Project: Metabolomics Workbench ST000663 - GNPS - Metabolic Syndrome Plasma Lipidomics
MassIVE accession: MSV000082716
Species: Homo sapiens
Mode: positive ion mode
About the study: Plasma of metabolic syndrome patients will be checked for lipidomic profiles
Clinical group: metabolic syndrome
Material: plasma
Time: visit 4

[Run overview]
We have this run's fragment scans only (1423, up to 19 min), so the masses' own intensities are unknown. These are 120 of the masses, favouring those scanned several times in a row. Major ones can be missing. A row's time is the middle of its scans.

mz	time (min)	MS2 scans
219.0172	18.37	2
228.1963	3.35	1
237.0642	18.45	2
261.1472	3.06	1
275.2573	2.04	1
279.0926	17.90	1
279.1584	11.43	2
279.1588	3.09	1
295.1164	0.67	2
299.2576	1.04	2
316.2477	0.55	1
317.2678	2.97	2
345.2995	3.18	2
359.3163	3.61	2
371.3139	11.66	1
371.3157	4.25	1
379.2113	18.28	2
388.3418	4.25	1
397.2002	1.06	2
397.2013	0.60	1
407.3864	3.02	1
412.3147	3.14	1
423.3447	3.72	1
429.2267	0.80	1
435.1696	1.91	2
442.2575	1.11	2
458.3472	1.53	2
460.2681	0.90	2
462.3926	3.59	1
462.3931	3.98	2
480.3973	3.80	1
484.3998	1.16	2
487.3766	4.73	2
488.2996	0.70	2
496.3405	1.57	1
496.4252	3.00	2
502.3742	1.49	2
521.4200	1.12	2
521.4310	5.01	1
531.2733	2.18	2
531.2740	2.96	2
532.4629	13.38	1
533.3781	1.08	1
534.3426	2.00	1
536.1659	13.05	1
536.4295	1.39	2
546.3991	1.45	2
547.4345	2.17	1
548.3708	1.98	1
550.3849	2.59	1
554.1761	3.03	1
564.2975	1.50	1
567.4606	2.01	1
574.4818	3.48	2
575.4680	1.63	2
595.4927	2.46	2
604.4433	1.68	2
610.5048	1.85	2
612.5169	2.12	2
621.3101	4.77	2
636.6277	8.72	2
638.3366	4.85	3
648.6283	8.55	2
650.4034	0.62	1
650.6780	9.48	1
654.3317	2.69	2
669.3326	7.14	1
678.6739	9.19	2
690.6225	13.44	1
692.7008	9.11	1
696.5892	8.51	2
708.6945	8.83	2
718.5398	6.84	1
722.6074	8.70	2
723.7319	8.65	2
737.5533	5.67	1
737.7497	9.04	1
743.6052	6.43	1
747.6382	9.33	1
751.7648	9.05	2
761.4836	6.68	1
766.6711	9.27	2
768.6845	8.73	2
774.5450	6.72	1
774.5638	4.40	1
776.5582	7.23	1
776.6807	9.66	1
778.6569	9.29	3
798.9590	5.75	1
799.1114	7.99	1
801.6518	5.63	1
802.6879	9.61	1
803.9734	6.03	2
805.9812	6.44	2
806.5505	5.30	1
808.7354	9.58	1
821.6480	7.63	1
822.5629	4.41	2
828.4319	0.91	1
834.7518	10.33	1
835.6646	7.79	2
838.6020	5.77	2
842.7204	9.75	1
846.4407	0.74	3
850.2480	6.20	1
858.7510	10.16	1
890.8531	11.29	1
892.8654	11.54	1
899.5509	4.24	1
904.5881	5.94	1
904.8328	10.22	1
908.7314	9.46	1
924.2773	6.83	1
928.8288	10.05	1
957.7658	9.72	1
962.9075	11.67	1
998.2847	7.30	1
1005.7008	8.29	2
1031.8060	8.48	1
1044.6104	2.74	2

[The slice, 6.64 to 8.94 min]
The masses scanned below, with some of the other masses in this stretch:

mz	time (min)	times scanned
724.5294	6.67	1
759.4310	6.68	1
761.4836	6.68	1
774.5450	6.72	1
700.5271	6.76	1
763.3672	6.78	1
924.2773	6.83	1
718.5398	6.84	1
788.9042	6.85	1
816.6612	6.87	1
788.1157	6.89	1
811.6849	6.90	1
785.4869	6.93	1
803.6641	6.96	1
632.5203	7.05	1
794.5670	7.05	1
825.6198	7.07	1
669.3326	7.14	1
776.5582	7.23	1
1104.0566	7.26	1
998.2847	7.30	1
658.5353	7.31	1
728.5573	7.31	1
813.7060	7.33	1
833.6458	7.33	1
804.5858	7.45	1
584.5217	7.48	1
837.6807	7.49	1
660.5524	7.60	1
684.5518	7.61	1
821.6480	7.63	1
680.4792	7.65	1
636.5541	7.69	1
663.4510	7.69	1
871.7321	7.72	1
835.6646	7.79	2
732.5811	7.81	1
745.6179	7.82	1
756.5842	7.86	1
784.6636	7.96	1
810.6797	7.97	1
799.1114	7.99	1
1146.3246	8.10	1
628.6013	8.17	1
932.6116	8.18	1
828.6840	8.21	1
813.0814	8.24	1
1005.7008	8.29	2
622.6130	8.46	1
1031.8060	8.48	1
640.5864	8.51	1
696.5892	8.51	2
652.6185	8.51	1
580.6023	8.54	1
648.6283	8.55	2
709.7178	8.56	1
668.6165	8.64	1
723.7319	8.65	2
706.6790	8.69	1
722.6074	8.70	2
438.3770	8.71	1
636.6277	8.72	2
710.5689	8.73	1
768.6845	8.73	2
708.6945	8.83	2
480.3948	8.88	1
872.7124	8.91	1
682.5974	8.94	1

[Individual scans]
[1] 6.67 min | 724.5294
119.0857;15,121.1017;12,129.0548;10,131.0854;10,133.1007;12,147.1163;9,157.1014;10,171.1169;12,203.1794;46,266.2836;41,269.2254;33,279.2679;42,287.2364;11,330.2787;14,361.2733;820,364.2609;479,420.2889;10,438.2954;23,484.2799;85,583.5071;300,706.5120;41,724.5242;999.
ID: A weak lead: PE O-36:5, C41H74NO7P, [M+H]+. (p = 0.59).
Fragment ions:
203.1794: C15H23+
266.2836: C18H36N+
279.2679: C19H35O+
361.2733: C23H37O3+
364.2609: C18H39NO4P+
484.2799: C25H43NO6P+
583.5071: C39H67O3+
724.5242: C41H75NO7P+ precursor

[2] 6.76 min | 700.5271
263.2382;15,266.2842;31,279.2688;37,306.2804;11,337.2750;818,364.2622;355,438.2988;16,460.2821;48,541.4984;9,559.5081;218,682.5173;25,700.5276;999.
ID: A weak lead: PE O-34:3, C39H74NO7P, [M+H]+. (p = 0.58).
Fragment ions:
279.2688: C19H35O+
337.2750: C21H37O3+
460.2821: C23H43NO6P+
559.5081: C37H67O3+
700.5276: C39H75NO7P+ precursor

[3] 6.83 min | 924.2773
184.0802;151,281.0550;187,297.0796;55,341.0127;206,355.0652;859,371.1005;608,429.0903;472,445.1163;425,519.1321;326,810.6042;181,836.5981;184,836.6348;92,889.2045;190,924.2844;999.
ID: Likely siloxane background ion. (p = 0.95)

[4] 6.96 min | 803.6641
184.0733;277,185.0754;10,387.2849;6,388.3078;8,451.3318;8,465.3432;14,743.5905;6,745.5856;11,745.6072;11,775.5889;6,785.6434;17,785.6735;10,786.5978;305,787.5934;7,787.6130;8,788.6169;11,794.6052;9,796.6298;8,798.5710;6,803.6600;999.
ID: Best ion formula, uncertain: C45H92N2O7P+.

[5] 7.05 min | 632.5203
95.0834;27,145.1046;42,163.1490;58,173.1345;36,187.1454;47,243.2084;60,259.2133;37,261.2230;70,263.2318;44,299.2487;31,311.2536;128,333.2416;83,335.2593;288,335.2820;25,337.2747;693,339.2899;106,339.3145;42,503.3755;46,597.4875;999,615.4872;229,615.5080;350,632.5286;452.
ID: Best ion formula, uncertain: C39H70NO5+. A better scan would help confirm this. (p = 0.57).
Fragment ions:
163.1490: C12H19+
261.2230: C18H29O+
333.2416: C21H33O3+
335.2593: C21H35O3+
337.2747: C21H37O3+
339.2899: C21H39O3+
503.3755: C31H51O5+
597.4875: C39H65O4+ (H2O + NH3 lost)
632.5286: C39H70NO5+ precursor

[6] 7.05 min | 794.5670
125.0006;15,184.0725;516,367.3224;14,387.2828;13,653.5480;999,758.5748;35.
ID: Best ion formula, uncertain: C45H81NO8P+.

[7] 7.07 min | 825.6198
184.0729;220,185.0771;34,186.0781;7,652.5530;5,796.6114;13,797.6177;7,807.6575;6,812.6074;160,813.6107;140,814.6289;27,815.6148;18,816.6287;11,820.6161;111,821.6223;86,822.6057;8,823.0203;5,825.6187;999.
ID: Best ion formula, uncertain: C47H87NO8P+. The selected precursor is its M+1 isotope peak.

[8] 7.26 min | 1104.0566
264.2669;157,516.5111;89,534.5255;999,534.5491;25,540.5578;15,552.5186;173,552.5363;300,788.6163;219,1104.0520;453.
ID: Best ion formula, uncertain: C70H139N2O6+. Much of the strong signal is not assigned to this ion.

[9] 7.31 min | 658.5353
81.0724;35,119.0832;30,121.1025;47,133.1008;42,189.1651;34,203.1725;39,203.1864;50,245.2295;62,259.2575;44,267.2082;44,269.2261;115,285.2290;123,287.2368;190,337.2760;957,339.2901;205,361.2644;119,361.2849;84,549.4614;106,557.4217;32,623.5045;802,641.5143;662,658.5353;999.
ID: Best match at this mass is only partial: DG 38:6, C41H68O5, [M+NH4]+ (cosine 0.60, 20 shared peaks). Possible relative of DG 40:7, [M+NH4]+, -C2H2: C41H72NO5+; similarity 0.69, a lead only. No formula scored well.

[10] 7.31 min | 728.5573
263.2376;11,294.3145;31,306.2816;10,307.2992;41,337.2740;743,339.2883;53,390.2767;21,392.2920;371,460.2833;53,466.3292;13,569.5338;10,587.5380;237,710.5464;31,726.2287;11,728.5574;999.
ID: A weak lead: PE O-36:3, C41H78NO7P, [M+H]+. (p = 0.52).
Fragment ions:
294.3145: C20H40N+
307.2992: C21H39O+
337.2740: C21H37O3+
339.2883: C21H39O3+
392.2920: C20H43NO4P+
460.2833: C23H43NO6P+
587.5380: C39H71O3+
710.5464: C41H77NO6P+ (H2O lost)
728.5574: C41H79NO7P+ precursor

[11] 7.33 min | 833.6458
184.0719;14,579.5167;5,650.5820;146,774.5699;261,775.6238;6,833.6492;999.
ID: The ion is C47H91N2NaO6P+.

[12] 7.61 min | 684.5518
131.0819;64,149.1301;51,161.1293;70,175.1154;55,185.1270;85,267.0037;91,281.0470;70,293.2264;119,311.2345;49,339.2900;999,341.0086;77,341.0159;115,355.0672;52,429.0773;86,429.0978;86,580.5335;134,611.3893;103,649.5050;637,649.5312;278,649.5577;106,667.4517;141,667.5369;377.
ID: Best ion formula, uncertain: C43H74NO5+.

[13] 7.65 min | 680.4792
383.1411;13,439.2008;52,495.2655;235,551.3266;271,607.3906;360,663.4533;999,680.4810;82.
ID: Likely Tris(2,4-di-tert-butylphenyl)phosphate, CC(C)(C)c1ccc(OP(=O)(Oc2ccc(C(C)(C)C)cc2C(C)(C)C)Oc2ccc(C(C)(C)C)cc2C(C)(C)C)c(C(C)(C)C)c1 or a close isomer (C42H63O4P, [M+NH4]+). (p = 0.78). Likely class: Organic phosphoric acids and derivatives.
Structure candidates for C42H63O4P [M+NH4]+, most likely first:
Tris(2,4-di-tert-butylphenyl)phosphate, CC(C)(C)c1ccc(OP(=O)(Oc2ccc(C(C)(C)C)cc2C(C)(C)C)Oc2ccc(C(C)(C)C)cc2C(C)(C)C)c(C(C)(C)C)c1 39%
tris(3,5-ditert-butylphenyl) phosphate, CC(C)(C)c1cc(OP(=O)(Oc2cc(C(C)(C)C)cc(C(C)(C)C)c2)Oc2cc(C(C)(C)C)cc(C(C)(C)C)c2)cc(C(C)(C)C)c1 4%
something else 57%
Fragment ions:
439.2008: C26H32O4P+
495.2655: C30H40O4P+
551.3266: C34H48O4P+
607.3906: C38H56O4P+ (C4H11N lost)
663.4533: C42H64O4P+ (NH3 lost)
680.4810: C42H67NO4P+ precursor

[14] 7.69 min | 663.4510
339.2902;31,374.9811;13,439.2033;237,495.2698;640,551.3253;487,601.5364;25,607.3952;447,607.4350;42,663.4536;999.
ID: Elutes with scan 13, and the two masses fit one molecule, C42H63O4P, as [M+NH4]+ there and [M+H]+ here. Likely Tris(2,4-di-tert-butylphenyl)phosphate, CC(C)(C)c1ccc(OP(=O)(Oc2ccc(C(C)(C)C)cc2C(C)(C)C)Oc2ccc(C(C)(C)C)cc2C(C)(C)C)c(C(C)(C)C)c1 (C42H63O4P, [M+H]+). (p = 0.79). Likely class: Organic phosphoric acids and derivatives.
Structure candidates for C42H63O4P [M+H]+, most likely first:
Tris(2,4-di-tert-butylphenyl)phosphate, CC(C)(C)c1ccc(OP(=O)(Oc2ccc(C(C)(C)C)cc2C(C)(C)C)Oc2ccc(C(C)(C)C)cc2C(C)(C)C)c(C(C)(C)C)c1 79%
tris(3,5-ditert-butylphenyl) phosphate, CC(C)(C)c1cc(OP(=O)(Oc2cc(C(C)(C)C)cc(C(C)(C)C)c2)Oc2cc(C(C)(C)C)cc(C(C)(C)C)c2)cc(C(C)(C)C)c1 4%
something else 17%
Fragment ions:
439.2033: C26H32O4P+
551.3253: C34H48O4P+
607.3952: C38H56O4P+ (C4H8 lost)
663.4536: C42H64O4P+ precursor

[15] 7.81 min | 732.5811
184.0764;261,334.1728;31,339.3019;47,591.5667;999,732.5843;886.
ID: Best ion formula, uncertain: C41H81NO7P+. The selected precursor is its M+2 isotope peak. (p = 0.51)

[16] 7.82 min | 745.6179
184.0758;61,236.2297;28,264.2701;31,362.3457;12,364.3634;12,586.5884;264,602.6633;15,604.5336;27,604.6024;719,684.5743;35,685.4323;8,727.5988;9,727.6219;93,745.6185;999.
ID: The ion is C42H86N2O6P+. (p = 1.00). Likely class: Organic phosphoric acids and derivatives.
Fragment ions:
184.0758: C12H10NO+
264.2701: C18H34N+
604.6024: C40H78NO2+
684.5743: C40H79NO5P+ (C2H7NO lost)
745.6185: C42H86N2O6P+ precursor

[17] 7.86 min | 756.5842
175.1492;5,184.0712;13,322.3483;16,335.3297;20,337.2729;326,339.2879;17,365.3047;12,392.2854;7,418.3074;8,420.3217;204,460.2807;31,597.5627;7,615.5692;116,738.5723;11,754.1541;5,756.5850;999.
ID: Ion C43H83NO7P+, likely [M+H]+ of C43H82NO7P; structure open. (p = 0.99). Likely class: Glycerophospholipids.
Fragment ions:
322.3483: C22H44N+
335.3297: C23H43O+
337.2729: C21H37O3+
339.2879: C21H39O3+
420.3217: C22H47NO4P+
460.2807: C23H43NO6P+
615.5692: C41H75O3+
756.5850: C43H83NO7P+ precursor

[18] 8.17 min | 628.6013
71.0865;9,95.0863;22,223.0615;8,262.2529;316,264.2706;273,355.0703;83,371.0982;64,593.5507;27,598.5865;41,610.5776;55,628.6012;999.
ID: Best ion formula, uncertain: C42H78NO2+. (p = 0.65).
Fragment ions:
95.0863: C7H11+
262.2529: C18H32N+
264.2706: C18H34N+
628.6012: C42H78NO2+ precursor

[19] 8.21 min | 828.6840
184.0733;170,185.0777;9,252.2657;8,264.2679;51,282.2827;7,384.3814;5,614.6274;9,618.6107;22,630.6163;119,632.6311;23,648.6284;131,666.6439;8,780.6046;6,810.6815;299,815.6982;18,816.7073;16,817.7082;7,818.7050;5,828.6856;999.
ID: Level 3: PC O-40:2 | C48H94NO7P | [M+H]+.
Fragment ions:
184.0733: C5H15NO4P+
264.2679: C18H34N+
630.6163: C42H80NO2+
632.6311: C42H82NO2+
648.6284: C42H82NO3+
828.6856: C48H95NO7P+ precursor

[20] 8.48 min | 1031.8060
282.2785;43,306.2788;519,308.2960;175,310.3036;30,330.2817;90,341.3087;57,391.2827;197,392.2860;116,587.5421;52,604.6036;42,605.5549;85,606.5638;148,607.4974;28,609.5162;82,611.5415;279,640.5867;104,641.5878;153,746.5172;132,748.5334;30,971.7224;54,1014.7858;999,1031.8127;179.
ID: Best ion formula, uncertain: C61H112N2O8P+. (p = 0.60).
Fragment ions:
282.2785: C18H36NO+
306.2788: C20H36NO+
308.2960: C20H38NO+
330.2817: C22H36NO+
604.6036: C40H78NO2+
606.5638: C42H72NO+
640.5867: C39H78NO5+
746.5172: C43H73NO7P+
1014.7858: C61H109NO8P+ (NH3 lost)
1031.8127: C61H112N2O8P+ precursor

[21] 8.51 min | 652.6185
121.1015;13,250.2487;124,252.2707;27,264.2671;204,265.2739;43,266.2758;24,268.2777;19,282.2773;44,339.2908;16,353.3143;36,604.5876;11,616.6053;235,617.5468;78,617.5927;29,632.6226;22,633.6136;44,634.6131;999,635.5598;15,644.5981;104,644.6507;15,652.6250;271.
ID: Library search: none. Formula candidates: C41H82NO4+ 0.37. Losses from the precursor: H2O to 634.6131.

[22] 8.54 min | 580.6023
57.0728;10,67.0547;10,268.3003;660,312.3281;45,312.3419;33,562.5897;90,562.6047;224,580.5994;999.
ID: Ion C38H78NO2+, likely [M+H]+ of C38H77NO2; structure open. (p = 0.97).
Fragment ions:
268.3003: C18H38N+
312.3281: C20H42NO+
562.5897: C38H76NO+ (H2O lost)
580.5994: C38H78NO2+ precursor

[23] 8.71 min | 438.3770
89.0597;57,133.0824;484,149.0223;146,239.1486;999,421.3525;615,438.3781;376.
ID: Best ion formula, uncertain: C23H52NO6+. (p = 0.64).
Structure candidates for C23H48O6 [M+NH4]+, most likely first:
2-[2-[2-[2-(2-tridecoxyethoxy)ethoxy]ethoxy]ethoxy]ethanol, CCCCCCCCCCCCCOCCOCCOCCOCCOCCO 12%
CC(C)CC(C)CCCC(C)CCOCCOCCOCCOCCOCCO 4%
something else 84%
Fragment ions:
239.1486: C10H23O6+
421.3525: C23H49O6+ (NH3 lost)
438.3781: C23H52NO6+ precursor

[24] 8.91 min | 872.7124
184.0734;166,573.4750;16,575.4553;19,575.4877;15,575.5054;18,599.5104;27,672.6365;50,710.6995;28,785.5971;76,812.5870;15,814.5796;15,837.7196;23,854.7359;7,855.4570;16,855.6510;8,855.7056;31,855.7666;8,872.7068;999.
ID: phosphatidylcholine; PC 42:1; C50H98NO8P; [M+H]+.
Fragment ions:
184.0734: C5H15NO4P+
575.5054: C37H67O4+
710.6995: C45H92NO4+
872.7068: C50H99NO8P+ precursor

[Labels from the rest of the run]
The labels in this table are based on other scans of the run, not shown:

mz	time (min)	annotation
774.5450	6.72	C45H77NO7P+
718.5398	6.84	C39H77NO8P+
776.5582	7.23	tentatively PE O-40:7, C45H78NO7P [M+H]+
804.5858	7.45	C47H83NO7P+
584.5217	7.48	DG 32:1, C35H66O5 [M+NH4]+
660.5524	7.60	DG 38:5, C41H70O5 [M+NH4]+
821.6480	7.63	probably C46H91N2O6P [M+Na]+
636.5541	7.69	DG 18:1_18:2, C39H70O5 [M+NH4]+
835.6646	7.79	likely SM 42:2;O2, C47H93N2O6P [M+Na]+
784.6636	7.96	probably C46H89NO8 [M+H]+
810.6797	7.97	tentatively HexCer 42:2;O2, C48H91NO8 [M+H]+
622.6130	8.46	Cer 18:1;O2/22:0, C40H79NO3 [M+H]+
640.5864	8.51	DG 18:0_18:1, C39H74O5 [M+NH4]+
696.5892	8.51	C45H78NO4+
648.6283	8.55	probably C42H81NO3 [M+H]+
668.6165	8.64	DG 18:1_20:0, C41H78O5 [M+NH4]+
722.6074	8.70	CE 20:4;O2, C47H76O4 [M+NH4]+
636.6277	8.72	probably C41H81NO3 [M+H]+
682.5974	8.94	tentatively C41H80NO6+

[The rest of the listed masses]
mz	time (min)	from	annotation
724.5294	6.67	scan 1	tentatively PE O-36:5, C41H74NO7P [M+H]+
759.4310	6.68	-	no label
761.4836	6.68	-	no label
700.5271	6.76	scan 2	tentatively PE O-34:3, C39H74NO7P [M+H]+
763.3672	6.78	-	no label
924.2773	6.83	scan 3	probably a siloxane background ion
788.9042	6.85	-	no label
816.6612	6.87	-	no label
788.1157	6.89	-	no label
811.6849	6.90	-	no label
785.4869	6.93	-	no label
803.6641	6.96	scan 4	tentatively C45H92N2O7P+
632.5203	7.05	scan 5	tentatively C39H70NO5+
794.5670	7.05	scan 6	tentatively C45H81NO8P+
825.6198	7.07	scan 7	perhaps an isotope peak of C47H87NO8P+
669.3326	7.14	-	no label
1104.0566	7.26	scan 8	tentatively C70H139N2O6+ (the spectrum may be mixed)
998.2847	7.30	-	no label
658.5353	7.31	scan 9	no label
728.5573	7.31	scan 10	tentatively PE O-36:3, C41H78NO7P [M+H]+
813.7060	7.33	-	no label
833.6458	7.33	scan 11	probably C47H91N2NaO6P+
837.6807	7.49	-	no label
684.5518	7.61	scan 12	tentatively C43H74NO5+
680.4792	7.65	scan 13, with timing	probably [M+NH4]+ of the molecule that gives 663.4510 (likely Tris(2,4-di-tert-butylphenyl)phosphate), usually a lab contaminant
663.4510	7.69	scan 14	likely Tris(2,4-di-tert-butylphenyl)phosphate, C42H63O4P [M+H]+, usually a lab contaminant
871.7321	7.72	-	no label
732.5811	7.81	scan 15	perhaps an isotope peak of C41H81NO7P+
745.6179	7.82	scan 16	C42H86N2O6P+
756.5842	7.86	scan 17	probably C43H82NO7P [M+H]+
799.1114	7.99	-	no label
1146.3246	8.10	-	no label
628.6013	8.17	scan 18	tentatively C42H78NO2+
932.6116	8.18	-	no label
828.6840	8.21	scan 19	PC O-40:2, C48H94NO7P [M+H]+
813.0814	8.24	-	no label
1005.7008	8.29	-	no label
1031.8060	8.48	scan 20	tentatively C61H112N2O8P+
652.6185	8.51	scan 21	no label
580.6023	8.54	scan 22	probably C38H77NO2 [M+H]+
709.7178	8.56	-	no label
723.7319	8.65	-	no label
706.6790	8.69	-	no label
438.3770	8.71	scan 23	tentatively C23H52NO6+
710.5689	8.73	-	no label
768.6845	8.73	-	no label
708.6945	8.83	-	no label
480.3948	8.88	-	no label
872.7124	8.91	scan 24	PC 42:1, C50H98NO8P [M+H]+

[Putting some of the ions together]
- At 7.69 min, 2 masses probably come from one molecule, likely Tris(2,4-di-tert-butylphenyl)phosphate (C42H63O4P), usually a lab contaminant: 663.4510 [M+H]+ and 680.4792 [M+NH4]+.